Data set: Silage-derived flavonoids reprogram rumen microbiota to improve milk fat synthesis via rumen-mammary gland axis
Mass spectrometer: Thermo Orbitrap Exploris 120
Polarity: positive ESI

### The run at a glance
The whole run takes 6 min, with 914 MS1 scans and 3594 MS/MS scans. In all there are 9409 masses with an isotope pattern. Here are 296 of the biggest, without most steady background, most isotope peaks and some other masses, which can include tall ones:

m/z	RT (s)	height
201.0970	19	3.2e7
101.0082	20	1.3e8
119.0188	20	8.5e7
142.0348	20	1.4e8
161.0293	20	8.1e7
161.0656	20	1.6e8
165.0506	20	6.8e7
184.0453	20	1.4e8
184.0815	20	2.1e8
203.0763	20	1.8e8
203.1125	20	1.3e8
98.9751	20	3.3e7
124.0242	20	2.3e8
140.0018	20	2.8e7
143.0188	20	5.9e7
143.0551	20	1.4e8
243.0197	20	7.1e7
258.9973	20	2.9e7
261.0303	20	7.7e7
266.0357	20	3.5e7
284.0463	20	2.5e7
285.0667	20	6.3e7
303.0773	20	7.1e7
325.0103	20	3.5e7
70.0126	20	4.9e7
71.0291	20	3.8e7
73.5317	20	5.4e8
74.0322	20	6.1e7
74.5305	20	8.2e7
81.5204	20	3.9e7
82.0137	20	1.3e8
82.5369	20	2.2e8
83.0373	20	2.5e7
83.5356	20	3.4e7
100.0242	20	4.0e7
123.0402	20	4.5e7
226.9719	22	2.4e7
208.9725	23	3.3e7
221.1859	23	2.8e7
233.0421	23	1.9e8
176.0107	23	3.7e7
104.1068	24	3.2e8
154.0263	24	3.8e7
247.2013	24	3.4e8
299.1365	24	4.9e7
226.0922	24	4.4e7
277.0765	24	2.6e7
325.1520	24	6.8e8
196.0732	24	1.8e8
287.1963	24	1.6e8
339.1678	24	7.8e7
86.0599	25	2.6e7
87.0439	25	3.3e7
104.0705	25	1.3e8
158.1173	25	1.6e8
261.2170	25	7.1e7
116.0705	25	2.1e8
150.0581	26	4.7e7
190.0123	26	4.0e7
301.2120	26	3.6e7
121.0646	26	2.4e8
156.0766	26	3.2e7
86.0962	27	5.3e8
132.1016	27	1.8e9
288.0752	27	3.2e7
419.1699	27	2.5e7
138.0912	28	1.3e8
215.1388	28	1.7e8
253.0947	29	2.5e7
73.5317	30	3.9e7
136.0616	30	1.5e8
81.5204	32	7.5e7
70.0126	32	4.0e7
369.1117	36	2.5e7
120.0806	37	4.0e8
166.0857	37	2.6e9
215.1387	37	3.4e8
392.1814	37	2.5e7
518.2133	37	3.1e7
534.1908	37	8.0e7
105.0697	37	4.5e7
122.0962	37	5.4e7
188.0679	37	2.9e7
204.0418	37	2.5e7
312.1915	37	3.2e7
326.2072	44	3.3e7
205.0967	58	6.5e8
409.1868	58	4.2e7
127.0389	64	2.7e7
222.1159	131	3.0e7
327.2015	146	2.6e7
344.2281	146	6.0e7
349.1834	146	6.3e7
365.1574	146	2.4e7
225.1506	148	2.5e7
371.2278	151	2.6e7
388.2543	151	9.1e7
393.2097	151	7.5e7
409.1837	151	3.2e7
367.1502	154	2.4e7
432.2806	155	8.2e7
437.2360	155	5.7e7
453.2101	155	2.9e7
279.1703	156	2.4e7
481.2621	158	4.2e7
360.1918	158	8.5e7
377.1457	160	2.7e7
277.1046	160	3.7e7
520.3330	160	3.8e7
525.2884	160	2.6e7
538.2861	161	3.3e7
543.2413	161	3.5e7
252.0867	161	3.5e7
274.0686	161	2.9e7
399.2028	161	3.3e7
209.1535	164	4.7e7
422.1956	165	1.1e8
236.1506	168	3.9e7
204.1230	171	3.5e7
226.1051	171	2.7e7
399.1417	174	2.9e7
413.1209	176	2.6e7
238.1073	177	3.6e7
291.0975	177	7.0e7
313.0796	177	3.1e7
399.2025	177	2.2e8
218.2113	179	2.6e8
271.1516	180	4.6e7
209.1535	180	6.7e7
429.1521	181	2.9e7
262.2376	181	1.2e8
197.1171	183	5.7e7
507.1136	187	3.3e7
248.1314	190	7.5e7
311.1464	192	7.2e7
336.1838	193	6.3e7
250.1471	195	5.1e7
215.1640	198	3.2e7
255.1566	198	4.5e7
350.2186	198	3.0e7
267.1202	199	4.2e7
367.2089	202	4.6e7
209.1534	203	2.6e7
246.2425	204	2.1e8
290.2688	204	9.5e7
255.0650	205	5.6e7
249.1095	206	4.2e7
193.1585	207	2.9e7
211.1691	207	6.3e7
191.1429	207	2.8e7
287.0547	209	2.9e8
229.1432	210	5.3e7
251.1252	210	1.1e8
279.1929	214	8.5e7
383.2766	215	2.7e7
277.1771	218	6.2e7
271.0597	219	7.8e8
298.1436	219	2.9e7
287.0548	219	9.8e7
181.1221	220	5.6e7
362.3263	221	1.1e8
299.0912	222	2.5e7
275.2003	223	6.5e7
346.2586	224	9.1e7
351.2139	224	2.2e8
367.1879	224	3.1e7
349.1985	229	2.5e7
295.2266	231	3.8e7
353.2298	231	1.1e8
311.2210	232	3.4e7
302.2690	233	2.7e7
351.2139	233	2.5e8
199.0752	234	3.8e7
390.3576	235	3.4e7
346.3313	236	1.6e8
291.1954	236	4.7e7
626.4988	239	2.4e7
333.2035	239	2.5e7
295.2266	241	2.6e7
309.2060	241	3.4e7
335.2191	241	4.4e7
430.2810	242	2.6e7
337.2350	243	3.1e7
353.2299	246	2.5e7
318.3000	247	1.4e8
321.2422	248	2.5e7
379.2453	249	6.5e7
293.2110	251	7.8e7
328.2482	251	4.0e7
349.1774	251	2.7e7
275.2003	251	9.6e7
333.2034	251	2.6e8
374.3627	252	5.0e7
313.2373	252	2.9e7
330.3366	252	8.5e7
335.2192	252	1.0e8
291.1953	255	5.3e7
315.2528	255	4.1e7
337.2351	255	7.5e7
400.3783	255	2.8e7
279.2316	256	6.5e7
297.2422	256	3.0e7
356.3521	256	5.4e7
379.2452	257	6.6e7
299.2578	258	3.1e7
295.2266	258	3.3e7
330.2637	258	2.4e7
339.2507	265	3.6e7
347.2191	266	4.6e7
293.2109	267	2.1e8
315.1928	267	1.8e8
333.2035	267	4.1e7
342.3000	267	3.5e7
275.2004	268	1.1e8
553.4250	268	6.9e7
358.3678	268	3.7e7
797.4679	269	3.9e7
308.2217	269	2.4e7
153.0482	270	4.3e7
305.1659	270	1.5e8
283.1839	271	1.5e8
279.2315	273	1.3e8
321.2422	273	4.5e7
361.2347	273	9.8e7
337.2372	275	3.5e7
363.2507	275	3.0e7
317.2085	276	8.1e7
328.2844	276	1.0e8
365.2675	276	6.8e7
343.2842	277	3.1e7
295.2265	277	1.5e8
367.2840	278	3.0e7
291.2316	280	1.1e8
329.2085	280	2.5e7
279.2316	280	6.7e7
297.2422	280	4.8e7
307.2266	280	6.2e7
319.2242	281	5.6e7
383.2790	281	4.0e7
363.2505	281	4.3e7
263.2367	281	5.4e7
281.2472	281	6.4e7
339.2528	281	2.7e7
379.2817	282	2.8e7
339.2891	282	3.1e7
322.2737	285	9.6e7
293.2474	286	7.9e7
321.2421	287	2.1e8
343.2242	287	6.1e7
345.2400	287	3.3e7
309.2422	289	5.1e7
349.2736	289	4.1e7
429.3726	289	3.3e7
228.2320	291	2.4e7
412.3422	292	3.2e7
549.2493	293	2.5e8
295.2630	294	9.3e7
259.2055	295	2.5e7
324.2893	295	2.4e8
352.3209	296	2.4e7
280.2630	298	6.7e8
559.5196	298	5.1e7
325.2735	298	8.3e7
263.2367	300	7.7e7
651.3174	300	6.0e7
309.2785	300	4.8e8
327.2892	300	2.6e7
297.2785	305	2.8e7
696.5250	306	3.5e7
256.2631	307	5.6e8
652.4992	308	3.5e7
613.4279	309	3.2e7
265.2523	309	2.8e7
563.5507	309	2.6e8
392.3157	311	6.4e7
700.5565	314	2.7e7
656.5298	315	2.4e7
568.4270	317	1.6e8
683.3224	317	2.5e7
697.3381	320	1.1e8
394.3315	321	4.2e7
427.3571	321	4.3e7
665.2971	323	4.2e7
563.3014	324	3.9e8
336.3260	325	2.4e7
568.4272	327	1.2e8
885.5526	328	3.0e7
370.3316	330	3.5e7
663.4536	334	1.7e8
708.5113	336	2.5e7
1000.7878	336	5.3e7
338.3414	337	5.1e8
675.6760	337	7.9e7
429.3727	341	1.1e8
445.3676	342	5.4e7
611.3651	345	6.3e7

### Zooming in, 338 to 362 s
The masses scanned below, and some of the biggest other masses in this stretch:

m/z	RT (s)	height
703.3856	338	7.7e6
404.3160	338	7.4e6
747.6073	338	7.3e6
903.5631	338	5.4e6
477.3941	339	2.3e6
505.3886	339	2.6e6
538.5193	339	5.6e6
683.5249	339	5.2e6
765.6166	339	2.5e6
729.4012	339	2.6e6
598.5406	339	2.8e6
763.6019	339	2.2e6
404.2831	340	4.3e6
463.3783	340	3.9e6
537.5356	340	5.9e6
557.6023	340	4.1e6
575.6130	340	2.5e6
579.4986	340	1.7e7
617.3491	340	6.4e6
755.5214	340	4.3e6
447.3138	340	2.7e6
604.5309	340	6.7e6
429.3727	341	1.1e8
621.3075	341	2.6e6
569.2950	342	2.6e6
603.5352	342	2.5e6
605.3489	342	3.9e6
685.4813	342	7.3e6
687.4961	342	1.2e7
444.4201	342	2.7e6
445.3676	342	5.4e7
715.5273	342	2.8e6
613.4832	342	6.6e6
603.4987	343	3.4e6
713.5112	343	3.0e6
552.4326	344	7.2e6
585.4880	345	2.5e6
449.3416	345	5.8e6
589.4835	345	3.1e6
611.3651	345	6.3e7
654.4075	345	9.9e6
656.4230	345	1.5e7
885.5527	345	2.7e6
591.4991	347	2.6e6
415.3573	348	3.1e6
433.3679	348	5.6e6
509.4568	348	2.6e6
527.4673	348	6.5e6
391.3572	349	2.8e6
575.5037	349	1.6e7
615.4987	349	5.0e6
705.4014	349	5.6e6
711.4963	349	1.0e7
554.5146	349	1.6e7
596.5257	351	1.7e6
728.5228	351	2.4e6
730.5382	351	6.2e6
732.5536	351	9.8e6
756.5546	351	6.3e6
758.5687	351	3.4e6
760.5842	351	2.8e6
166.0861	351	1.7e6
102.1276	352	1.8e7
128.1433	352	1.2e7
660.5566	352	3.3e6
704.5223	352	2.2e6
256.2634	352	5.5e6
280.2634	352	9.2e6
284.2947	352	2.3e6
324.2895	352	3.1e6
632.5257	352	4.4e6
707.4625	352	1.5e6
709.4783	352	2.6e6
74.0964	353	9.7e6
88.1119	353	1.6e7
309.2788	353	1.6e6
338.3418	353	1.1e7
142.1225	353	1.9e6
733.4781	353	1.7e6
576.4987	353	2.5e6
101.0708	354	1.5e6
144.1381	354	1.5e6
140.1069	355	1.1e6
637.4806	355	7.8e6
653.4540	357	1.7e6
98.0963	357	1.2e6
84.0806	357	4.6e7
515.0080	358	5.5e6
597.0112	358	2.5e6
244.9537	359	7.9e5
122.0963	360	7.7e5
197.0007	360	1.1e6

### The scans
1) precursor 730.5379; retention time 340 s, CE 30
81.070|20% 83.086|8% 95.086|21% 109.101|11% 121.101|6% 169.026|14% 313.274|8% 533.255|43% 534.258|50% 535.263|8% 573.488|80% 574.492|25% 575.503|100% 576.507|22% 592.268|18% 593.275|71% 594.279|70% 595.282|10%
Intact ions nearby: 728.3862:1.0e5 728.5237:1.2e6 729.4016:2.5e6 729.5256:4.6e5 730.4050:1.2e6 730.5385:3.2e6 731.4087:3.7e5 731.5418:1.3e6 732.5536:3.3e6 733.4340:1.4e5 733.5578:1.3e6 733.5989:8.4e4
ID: Peaks explained: 575.503 C37H67O4+, 573.488 C37H65O4+, 95.086 C7H11+. The ion is C40H77NO8P+.

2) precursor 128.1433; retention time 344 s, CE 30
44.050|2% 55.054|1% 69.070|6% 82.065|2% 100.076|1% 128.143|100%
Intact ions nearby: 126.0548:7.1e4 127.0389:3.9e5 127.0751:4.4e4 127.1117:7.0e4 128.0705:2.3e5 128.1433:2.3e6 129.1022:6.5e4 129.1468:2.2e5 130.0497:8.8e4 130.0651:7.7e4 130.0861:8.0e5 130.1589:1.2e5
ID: Fragment formulas: 69.070 C5H9+, 44.050 C2H6N+. Likely formula C8H17N ([M+H]+, ion C8H18N+). Estimated probability 0.95.

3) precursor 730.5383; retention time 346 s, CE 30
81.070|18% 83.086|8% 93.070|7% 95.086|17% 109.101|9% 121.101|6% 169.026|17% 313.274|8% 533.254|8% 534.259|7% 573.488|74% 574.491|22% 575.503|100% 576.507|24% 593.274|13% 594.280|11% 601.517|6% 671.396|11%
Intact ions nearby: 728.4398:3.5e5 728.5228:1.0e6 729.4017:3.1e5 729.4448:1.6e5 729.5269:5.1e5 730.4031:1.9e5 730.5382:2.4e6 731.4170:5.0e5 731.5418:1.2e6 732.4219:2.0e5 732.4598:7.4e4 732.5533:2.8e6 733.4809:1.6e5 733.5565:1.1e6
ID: The ion is C40H77NO8P+. Estimated probability 0.97. Likely class: Glycerophospholipids.

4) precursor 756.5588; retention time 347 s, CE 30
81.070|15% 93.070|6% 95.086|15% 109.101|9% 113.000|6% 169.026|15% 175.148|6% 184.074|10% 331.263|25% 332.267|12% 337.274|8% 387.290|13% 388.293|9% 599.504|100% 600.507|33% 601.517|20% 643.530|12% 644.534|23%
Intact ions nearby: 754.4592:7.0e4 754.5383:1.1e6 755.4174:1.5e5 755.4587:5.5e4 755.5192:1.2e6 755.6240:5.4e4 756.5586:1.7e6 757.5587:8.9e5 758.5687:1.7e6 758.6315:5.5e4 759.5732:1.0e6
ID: Low-mass fragments fit 109.101 C8H13+, 95.086 C7H11+, 93.070 C7H9+, 81.070 C6H9+. Formula candidates: C40H79NNaO10+ 0.38.

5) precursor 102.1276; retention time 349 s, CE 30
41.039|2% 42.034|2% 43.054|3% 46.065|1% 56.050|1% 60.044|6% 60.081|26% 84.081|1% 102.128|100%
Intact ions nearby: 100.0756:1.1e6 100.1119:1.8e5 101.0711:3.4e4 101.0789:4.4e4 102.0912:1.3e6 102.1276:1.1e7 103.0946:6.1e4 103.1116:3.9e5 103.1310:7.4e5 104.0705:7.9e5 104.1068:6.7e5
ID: The ion is C6H16N+. Estimated probability 0.97. Likely class: Organonitrogen compounds.

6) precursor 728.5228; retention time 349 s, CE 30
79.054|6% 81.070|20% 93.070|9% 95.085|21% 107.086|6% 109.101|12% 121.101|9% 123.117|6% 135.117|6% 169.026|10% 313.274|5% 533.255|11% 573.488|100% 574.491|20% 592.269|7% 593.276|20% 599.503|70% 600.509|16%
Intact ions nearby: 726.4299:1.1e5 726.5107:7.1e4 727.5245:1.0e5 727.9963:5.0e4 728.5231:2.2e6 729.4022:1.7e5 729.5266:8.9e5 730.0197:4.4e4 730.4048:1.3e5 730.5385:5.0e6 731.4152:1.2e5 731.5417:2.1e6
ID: Peaks explained: 599.503 C39H67O4+, 573.488 C37H65O4+. The ion is C40H75NO8P+. Estimated probability 1.00. Likely class: Glycerophospholipids.

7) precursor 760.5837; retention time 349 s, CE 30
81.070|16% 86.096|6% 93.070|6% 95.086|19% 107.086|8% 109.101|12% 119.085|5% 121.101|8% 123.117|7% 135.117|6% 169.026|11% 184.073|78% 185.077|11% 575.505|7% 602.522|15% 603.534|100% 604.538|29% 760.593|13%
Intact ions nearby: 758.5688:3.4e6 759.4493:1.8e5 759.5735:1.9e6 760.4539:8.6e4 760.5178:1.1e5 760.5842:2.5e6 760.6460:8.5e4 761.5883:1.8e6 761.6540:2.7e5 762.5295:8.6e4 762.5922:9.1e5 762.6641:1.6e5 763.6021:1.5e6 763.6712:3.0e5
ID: Assigned ions: 603.534 C39H71O4+, 184.073 C5H15NO4P+. PC 34:1, C42H82NO8P, [M+H]+; phosphatidylcholine by its class-specific fragments.

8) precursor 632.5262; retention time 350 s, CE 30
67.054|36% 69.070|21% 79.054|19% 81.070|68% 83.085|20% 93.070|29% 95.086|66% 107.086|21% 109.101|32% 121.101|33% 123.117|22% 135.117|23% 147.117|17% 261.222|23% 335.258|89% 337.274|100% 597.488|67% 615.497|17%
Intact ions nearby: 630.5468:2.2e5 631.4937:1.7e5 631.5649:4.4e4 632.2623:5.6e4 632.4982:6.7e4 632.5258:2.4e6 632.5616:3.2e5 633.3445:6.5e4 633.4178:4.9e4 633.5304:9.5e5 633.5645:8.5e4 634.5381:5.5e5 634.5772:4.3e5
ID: DG 18:2_18:3, C39H66O5, [M+NH4]+; diacylglycerol by its class-specific fragments. Double-bond positions are not determined.

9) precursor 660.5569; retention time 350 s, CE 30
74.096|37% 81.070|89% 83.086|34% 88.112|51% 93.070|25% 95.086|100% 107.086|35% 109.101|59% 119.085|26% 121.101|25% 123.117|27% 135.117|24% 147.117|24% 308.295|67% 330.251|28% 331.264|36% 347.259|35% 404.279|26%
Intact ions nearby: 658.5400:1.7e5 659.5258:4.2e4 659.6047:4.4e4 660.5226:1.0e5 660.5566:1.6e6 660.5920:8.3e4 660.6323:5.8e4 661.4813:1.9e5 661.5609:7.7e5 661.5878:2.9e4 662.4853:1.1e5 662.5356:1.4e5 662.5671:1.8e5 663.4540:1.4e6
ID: Assigned ions: 308.295 C20H38NO+, 109.101 C8H13+, 95.086 C7H11+, 81.070 C6H9+. Level 4: C41H74NO5+.

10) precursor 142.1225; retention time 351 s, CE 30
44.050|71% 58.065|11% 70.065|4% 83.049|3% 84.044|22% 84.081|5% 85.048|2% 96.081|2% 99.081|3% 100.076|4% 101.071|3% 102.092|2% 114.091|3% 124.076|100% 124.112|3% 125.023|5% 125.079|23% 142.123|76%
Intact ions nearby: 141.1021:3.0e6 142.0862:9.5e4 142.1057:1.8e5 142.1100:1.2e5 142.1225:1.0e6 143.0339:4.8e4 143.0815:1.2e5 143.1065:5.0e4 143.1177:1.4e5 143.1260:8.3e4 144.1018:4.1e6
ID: Assigned ions: 84.044 C4H6NO+, 44.050 C2H6N+. Likely formula C8H15NO ([M+H]+, ion C8H16NO+).

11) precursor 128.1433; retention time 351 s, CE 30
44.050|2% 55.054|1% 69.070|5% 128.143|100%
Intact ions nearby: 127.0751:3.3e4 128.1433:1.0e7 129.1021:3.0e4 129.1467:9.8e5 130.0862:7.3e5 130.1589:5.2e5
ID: Fragment formulas: 69.070 C5H9+, 44.050 C2H6N+. The ion is C8H18N+. Estimated probability 1.00.

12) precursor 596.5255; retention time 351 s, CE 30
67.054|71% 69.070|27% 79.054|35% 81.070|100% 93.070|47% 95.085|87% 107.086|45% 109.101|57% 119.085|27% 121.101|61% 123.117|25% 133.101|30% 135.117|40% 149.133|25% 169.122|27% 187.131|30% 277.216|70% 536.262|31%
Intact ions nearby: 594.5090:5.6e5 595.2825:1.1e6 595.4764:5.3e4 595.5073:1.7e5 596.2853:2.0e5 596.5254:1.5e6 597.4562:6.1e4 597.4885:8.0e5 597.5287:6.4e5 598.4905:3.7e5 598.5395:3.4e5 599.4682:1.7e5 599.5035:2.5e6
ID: Formula only (level 4): C36H66O5, [M+NH4]+.

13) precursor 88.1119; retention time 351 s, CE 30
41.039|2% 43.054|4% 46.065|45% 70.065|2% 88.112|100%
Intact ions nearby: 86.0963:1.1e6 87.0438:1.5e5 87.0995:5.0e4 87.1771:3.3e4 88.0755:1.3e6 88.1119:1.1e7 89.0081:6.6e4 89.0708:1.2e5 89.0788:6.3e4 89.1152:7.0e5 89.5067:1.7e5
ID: Assigned ions: 46.065 C2H8N+, 43.054 C3H7+. Tentative composition C5H14N+. Estimated probability 0.89. Likely class: Organonitrogen compounds.

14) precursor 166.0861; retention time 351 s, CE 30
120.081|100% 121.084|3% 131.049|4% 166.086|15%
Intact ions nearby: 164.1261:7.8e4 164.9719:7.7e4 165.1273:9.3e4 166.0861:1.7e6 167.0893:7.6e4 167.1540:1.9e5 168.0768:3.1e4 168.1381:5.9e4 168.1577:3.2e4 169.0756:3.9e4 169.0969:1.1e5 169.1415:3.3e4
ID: Putatively Phenylalanine (C9H11NO2, [M+H]+): NC(Cc1ccccc1)C(=O)O. Class: Carboxylic acids and derivatives.

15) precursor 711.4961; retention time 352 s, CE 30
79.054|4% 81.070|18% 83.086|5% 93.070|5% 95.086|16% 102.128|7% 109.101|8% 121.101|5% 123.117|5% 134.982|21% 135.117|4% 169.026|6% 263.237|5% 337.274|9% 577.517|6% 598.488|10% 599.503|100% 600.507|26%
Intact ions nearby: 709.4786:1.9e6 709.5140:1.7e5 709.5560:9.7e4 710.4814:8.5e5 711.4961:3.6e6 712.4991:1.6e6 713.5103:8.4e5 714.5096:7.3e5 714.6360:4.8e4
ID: Elutes with scan 6, and the two masses fit one molecule, C40H71O8P, as [M+NH4]+ there and [M+H]+ here. [M+H]+ of C40H71O8P; a weak lead is CCCCCC=CCC=CCCCCCCCC(=O)OCC(COP(=O)(O)OC)OC(=O)CCCCCCCC=CCC=CCCCCC or something close to it. Estimated probability 0.66.
Structure candidates for C40H71O8P [M+H]+, most likely first:
0.24 CCCCCC=CCC=CCCCCCCCC(=O)OCC(COP(=O)(O)OC)OC(=O)CCCCCCCC=CCC=CCCCCC
0.07 CCC=CCC=CCC=CCCCCCCCCCC(=O)OC(COC(=O)CCCCCCCC=CCCCCCC)COP(=O)(O)OC
0.03 CCCCC=CCC=CCCCCCCCC(=O)OCC(COP(=O)(O)OC)OC(=O)CCCCCCCC=CCC=CCCCCCC
0.03 CCCCC=CCCCCCCCC(=O)OCC(COP(=O)(O)OC)OC(=O)CCCCCCCCC=CCC=CCC=CCCCCC
0.63 none of these

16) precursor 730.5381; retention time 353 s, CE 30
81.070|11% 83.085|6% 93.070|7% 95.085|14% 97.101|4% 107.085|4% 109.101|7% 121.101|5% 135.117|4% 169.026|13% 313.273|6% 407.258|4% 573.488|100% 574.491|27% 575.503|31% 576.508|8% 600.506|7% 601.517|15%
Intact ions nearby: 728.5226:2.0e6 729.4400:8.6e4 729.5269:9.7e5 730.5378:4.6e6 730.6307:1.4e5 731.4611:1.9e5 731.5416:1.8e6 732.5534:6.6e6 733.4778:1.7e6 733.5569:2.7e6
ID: The ion is C40H77NO8P+. Estimated probability 0.97. Likely class: Glycerophospholipids.

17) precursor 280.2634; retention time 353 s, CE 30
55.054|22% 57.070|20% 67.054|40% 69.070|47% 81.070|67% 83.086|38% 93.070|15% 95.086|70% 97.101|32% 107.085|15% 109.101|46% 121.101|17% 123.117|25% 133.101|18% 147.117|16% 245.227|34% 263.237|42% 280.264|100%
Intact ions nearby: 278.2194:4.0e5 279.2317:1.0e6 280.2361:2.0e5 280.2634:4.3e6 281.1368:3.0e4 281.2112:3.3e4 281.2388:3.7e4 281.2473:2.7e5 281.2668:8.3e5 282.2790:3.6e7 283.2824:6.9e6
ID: Fragment formulas: 95.086 C7H11+, 81.070 C6H9+. The ion is C18H34NO+. Estimated probability 1.00. Likely class: Fatty Acyls.

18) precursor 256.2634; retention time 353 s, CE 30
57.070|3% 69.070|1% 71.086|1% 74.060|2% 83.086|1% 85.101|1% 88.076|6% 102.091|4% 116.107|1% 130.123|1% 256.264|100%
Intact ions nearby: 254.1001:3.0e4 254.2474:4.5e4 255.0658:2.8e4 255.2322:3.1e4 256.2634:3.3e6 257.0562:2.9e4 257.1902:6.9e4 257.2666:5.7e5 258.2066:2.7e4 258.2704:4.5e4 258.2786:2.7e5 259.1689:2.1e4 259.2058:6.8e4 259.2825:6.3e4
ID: Peaks explained: 102.091 C5H12NO+, 88.076 C4H10NO+. C16H33NO, seen as [M+H]+. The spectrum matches Palmitamide, CCCCCCCCCCCCCCCC(N)=O (MSI level 2). Lipid shorthand: FA 16:0 amide. The spectrum does not place double bonds or branches. Class: Lipids and lipid-like molecules / Fatty Acyls.

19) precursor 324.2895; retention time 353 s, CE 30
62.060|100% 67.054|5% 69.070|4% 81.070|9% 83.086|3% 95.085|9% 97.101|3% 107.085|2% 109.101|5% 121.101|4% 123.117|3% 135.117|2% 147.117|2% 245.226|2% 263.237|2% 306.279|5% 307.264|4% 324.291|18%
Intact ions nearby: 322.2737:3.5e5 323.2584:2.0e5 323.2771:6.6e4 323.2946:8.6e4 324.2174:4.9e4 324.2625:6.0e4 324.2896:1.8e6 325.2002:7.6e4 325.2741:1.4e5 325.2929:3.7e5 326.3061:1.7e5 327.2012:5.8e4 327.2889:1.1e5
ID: Assigned ions: 95.085 C7H11+, 62.060 C2H8NO+. [M+H]+ of NAE 18:2, C20H37NO2. Estimated probability 0.98.

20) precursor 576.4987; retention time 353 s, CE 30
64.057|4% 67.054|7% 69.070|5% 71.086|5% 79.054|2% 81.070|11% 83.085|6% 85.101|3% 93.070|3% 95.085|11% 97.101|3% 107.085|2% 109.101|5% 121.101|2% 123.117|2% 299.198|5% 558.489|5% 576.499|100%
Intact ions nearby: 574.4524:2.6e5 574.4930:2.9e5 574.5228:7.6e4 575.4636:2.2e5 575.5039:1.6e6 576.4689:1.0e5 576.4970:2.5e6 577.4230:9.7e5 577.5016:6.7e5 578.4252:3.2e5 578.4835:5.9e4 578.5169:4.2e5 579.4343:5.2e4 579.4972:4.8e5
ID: Losses from the precursor: H2O to 558.489. Peaks explained: 95.085 C7H11+, 81.070 C6H9+. Tentative composition C36H66NO4+. Estimated probability 0.81.

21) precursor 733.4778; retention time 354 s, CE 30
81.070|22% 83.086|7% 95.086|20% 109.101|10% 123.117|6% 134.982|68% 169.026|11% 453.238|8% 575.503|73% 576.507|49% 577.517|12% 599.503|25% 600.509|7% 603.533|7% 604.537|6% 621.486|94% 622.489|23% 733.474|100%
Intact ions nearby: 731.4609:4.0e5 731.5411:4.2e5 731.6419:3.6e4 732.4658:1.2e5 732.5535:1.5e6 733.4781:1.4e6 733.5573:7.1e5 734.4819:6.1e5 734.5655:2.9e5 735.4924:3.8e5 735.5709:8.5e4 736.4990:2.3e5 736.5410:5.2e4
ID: Comes out with scan 6, and the two masses fit one molecule, C40H71O8P, as [M+NH4]+ there and [M+Na]+ here. Going by this scan only: Low-mass fragments fit 123.117 C9H15+, 109.101 C8H13+, 95.086 C7H11+, 83.086 C6H11+, 81.070 C6H9+.

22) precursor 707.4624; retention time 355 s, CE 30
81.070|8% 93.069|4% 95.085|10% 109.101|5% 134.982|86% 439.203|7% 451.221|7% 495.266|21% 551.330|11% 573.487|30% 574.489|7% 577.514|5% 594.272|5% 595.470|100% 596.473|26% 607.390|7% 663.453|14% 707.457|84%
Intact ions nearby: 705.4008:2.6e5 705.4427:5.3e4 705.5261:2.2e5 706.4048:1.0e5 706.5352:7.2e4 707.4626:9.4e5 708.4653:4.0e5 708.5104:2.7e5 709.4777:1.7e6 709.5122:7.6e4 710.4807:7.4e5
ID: Low-mass fragments fit 95.085 C7H11+, 81.070 C6H9+.

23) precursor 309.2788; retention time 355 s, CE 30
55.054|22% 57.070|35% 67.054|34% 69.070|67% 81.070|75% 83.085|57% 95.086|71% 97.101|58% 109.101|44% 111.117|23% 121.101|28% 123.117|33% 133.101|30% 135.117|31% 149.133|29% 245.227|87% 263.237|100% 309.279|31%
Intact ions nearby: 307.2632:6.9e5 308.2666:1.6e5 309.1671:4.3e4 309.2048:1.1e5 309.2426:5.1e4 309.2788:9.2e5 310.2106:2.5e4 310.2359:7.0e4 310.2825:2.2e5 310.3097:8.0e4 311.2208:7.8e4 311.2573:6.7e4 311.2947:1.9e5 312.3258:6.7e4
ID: Assigned product ions: 263.237 C18H31O+, 245.227 C18H29+. Level 3: C20H36O2 | [M+H]+ | FA 18:2 ethyl ester or isomer. The chain is known only by its carbons and double bonds. Compound class: fatty acid ester.

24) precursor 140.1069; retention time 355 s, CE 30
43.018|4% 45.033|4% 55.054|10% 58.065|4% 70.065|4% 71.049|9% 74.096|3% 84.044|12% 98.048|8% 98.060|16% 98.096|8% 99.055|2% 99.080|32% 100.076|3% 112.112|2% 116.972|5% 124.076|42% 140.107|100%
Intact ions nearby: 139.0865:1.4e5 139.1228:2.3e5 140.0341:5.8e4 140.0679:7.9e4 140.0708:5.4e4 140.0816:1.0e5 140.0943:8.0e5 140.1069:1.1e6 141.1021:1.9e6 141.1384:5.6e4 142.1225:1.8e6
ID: The ion is C8H14NO+. Estimated probability 0.96.

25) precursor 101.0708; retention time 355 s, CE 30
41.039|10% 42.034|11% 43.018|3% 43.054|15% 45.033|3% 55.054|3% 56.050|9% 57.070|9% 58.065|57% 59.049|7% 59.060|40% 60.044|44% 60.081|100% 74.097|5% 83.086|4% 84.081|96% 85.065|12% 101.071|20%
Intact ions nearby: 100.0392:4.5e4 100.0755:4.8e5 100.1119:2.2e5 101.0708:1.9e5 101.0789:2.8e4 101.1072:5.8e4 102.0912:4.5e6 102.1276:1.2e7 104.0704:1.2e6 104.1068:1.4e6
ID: Losses from the precursor: C2H2O to 59.060, HNCO to 58.065. Assigned ions: 60.044 C2H6NO+, 59.060 C2H7N2+, 58.065 C3H8N+, 43.054 C3H7+. Tentative composition C4H9N2O+.

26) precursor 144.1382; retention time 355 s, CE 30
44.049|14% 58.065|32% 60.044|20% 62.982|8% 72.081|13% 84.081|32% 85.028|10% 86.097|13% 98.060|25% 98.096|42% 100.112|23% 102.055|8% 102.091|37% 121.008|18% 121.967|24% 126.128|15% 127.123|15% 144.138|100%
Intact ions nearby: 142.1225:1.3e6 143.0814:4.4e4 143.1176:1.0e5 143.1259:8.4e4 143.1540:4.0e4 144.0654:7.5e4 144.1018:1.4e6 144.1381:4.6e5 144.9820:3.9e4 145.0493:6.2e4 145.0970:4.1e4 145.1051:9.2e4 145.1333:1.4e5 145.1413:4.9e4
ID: The ion is C8H18NO+. Estimated probability 0.97.

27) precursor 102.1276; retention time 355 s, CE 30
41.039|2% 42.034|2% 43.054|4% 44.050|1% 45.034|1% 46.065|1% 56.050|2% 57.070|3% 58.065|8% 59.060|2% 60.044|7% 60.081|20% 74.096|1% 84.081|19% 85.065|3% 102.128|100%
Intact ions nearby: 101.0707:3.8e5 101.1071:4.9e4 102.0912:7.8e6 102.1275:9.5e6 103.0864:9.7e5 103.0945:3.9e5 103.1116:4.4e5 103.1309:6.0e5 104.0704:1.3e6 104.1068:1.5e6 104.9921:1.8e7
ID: The ion is C6H16N+. Estimated probability 1.00. Likely class: Organonitrogen compounds.

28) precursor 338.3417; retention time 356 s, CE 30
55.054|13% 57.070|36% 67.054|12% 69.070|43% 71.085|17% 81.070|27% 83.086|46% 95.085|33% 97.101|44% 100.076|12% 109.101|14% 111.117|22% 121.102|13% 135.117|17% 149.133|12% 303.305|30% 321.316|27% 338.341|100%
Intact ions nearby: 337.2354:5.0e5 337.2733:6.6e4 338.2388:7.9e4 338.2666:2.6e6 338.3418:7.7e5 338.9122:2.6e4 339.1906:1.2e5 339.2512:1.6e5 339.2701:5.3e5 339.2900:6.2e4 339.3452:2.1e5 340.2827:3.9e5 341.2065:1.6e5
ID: Fragments: 97.101 C7H13+, 83.086 C6H11+, 69.070 C5H9+, 57.070 C4H9+. FA 22:1 amide, C22H43NO, [M+H]+ (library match). (fatty acid amide)

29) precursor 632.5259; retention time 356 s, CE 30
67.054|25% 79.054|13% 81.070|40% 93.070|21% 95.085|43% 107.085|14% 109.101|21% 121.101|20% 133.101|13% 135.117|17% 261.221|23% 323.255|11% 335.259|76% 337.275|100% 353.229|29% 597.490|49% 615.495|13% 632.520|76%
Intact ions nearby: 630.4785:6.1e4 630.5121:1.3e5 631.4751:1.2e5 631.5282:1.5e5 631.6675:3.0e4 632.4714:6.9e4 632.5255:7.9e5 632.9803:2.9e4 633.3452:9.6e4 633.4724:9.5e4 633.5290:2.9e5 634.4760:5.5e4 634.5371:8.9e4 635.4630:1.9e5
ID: The fragments point to diacylglycerol: DG 18:2_18:3, C39H66O5, [M+NH4]+.

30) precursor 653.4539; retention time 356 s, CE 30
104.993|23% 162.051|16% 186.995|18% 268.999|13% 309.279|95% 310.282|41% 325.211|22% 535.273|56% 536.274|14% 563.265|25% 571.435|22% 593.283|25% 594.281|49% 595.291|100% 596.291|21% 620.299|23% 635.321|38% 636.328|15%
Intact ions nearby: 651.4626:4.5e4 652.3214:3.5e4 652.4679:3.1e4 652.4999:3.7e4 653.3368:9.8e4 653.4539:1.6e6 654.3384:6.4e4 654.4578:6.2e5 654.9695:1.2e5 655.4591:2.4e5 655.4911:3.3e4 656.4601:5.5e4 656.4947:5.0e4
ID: The ion is C39H66KO5+. This ion alone may not settle the call.

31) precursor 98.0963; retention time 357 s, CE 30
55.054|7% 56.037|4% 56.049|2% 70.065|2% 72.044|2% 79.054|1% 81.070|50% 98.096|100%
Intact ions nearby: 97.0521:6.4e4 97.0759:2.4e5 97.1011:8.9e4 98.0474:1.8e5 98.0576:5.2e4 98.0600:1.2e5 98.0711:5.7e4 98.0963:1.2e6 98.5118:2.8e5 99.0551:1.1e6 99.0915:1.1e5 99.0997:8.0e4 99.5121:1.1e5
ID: Tentative composition C6H12N+. May be an in-source fragment. Estimated probability 0.81.

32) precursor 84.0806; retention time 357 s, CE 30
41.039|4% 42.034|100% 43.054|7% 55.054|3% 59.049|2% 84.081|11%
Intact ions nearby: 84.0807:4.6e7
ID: Fragments: 43.054 C3H7+, 42.034 C2H4N+. The ion is C5H10N+. Estimated probability 0.99. Likely class: Organonitrogen compounds.

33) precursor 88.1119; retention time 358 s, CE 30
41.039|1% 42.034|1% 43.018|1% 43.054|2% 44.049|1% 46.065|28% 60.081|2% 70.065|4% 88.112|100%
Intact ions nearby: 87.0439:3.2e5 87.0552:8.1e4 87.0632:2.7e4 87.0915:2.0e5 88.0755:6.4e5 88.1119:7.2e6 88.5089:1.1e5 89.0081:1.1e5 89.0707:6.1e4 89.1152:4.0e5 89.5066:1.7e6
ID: Fragment formulas: 60.081 C3H10N+, 46.065 C2H8N+, 43.054 C3H7+. Tentative composition C5H14N+. Estimated probability 0.89. Likely class: Organonitrogen compounds.

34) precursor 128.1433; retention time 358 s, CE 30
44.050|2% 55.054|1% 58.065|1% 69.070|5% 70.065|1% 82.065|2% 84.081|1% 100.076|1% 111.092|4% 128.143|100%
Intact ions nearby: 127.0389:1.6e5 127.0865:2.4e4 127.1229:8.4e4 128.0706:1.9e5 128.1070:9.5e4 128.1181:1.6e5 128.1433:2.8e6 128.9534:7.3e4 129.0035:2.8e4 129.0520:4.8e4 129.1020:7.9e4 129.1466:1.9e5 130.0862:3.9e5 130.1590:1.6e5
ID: Likely formula C8H17N ([M+H]+, ion C8H18N+). Estimated probability 0.91.

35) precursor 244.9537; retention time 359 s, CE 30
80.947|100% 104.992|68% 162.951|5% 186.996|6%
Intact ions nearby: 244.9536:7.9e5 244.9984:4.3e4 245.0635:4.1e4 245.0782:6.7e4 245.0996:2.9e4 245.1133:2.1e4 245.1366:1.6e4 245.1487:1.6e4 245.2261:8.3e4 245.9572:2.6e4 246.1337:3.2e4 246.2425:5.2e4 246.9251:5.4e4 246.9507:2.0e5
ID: Likely inorganic or metal-containing ion. Estimated probability 0.80.

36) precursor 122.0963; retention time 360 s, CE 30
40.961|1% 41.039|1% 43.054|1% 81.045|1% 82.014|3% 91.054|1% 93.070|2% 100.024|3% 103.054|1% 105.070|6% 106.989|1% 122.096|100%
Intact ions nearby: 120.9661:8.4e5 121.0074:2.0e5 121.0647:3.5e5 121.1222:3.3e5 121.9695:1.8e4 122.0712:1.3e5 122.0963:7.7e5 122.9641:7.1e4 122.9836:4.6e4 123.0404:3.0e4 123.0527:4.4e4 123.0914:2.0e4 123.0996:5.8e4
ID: Peaks explained: 105.070 C8H9+, 93.070 C7H9+. The ion is C8H12N+. Estimated probability 1.00.

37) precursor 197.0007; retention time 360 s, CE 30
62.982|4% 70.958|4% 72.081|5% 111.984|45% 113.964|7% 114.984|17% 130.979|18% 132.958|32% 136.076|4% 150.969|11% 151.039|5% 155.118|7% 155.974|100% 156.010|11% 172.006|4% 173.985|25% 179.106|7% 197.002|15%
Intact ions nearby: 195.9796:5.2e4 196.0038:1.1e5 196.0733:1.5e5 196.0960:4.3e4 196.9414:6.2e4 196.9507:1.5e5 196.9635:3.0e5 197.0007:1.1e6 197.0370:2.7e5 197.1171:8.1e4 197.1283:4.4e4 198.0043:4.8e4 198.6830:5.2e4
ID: Likely inorganic or metal-containing ion. Estimated probability 0.80.

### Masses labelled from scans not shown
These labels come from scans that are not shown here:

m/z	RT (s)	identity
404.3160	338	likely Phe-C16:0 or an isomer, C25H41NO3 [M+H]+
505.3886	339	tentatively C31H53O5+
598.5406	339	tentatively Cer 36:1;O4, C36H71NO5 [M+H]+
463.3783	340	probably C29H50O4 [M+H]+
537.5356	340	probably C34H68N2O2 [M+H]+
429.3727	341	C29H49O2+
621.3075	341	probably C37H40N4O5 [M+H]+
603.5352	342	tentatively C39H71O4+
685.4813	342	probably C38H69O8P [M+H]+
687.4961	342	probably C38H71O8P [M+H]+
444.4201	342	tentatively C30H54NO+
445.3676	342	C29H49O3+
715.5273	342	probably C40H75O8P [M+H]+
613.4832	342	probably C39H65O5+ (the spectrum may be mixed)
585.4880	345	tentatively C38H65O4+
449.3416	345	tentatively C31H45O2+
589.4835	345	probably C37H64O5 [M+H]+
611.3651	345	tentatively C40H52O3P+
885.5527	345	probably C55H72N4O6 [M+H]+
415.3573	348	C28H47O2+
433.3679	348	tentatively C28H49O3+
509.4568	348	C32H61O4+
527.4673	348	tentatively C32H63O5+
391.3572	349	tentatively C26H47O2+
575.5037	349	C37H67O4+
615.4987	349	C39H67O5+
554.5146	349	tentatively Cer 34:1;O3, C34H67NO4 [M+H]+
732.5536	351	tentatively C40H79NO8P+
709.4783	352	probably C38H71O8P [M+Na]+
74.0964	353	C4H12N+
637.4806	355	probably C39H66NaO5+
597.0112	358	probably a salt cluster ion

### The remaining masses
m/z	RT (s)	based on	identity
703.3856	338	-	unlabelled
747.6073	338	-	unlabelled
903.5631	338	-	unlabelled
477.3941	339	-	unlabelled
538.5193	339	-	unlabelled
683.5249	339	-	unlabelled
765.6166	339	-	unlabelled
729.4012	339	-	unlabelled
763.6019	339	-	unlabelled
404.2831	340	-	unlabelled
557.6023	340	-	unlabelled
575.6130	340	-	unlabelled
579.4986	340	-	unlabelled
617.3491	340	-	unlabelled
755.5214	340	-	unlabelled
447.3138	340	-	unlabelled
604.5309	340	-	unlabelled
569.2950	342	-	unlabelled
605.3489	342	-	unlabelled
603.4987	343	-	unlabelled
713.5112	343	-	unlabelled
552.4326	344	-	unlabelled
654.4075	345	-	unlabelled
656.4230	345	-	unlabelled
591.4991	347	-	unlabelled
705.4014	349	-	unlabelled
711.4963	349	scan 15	tentatively CCCCCC=CCC=CCCCCCCCC(=O)OCC(COP(=O)(O)OC)OC(=O)CCCCCCCC=CCC=CCCCCC or an isomer, C40H71O8P [M+H]+
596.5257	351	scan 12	probably C36H66O5 [M+NH4]+
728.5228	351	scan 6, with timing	probably [M+NH4]+ of the molecule that gives 711.4963 (C40H71O8P)
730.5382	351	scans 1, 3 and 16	probably C40H77NO8P+
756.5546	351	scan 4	unlabelled
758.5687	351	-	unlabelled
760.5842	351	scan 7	PC 34:1, C42H82NO8P [M+H]+
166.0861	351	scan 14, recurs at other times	putatively Phenylalanine, C9H11NO2 [M+H]+ (perhaps background, or a peak's tail)
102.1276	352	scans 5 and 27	C6H16N+
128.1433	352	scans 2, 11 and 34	probably C8H17N [M+H]+
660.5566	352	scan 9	C41H74NO5+
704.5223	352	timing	probably [M+NH4]+ of the molecule that gives 709.4783 (C38H71O8P)
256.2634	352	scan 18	putatively Palmitamide or an isomer, C16H33NO [M+H]+, usually a lab contaminant
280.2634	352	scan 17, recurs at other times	C18H34NO+ (perhaps background, or a peak's tail)
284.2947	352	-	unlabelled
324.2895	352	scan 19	NAE 18:2, C20H37NO2 [M+H]+
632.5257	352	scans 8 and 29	DG 18:2_18:3, C39H66O5 [M+NH4]+
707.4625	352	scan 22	unlabelled
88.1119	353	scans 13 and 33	tentatively C5H14N+
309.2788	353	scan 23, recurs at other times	tentatively FA 18:2 ethyl ester or an isomer, C20H36O2 [M+H]+ (perhaps background, or a peak's tail)
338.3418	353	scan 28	putatively FA 22:1 amide, C22H43NO [M+H]+, usually a lab contaminant
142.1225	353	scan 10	probably C8H15NO [M+H]+
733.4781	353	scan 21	unlabelled
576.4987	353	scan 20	tentatively C36H66NO4+
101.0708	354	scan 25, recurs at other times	tentatively C4H9N2O+ (perhaps background, or a peak's tail)
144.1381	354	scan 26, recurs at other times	C8H18NO+ (perhaps background, or a peak's tail)
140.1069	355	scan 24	C8H14NO+
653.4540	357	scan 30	probably C39H66KO5+
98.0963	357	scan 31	tentatively C6H12N+
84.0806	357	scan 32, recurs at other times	C5H10N+ (perhaps background, or a peak's tail)
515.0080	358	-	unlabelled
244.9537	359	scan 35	probably an inorganic or metal-containing ion
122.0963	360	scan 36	C8H12N+
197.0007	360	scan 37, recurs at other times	probably an inorganic or metal-containing ion (perhaps background, or a peak's tail)

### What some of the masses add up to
- At 349 s, 2 masses probably come from one molecule, tentatively CCCCCC=CCC=CCCCCCCCC(=O)OCC(COP(=O)(O)OC)OC(=O)CCCCCCCC=CCC=CCCCCC or an isomer (C40H71O8P): 711.4963 [M+H]+ and 728.5228 [M+NH4]+.
- At 352 s, 2 masses probably come from one molecule, C38H71O8P: 709.4783 [M+Na]+ and 704.5223 [M+NH4]+.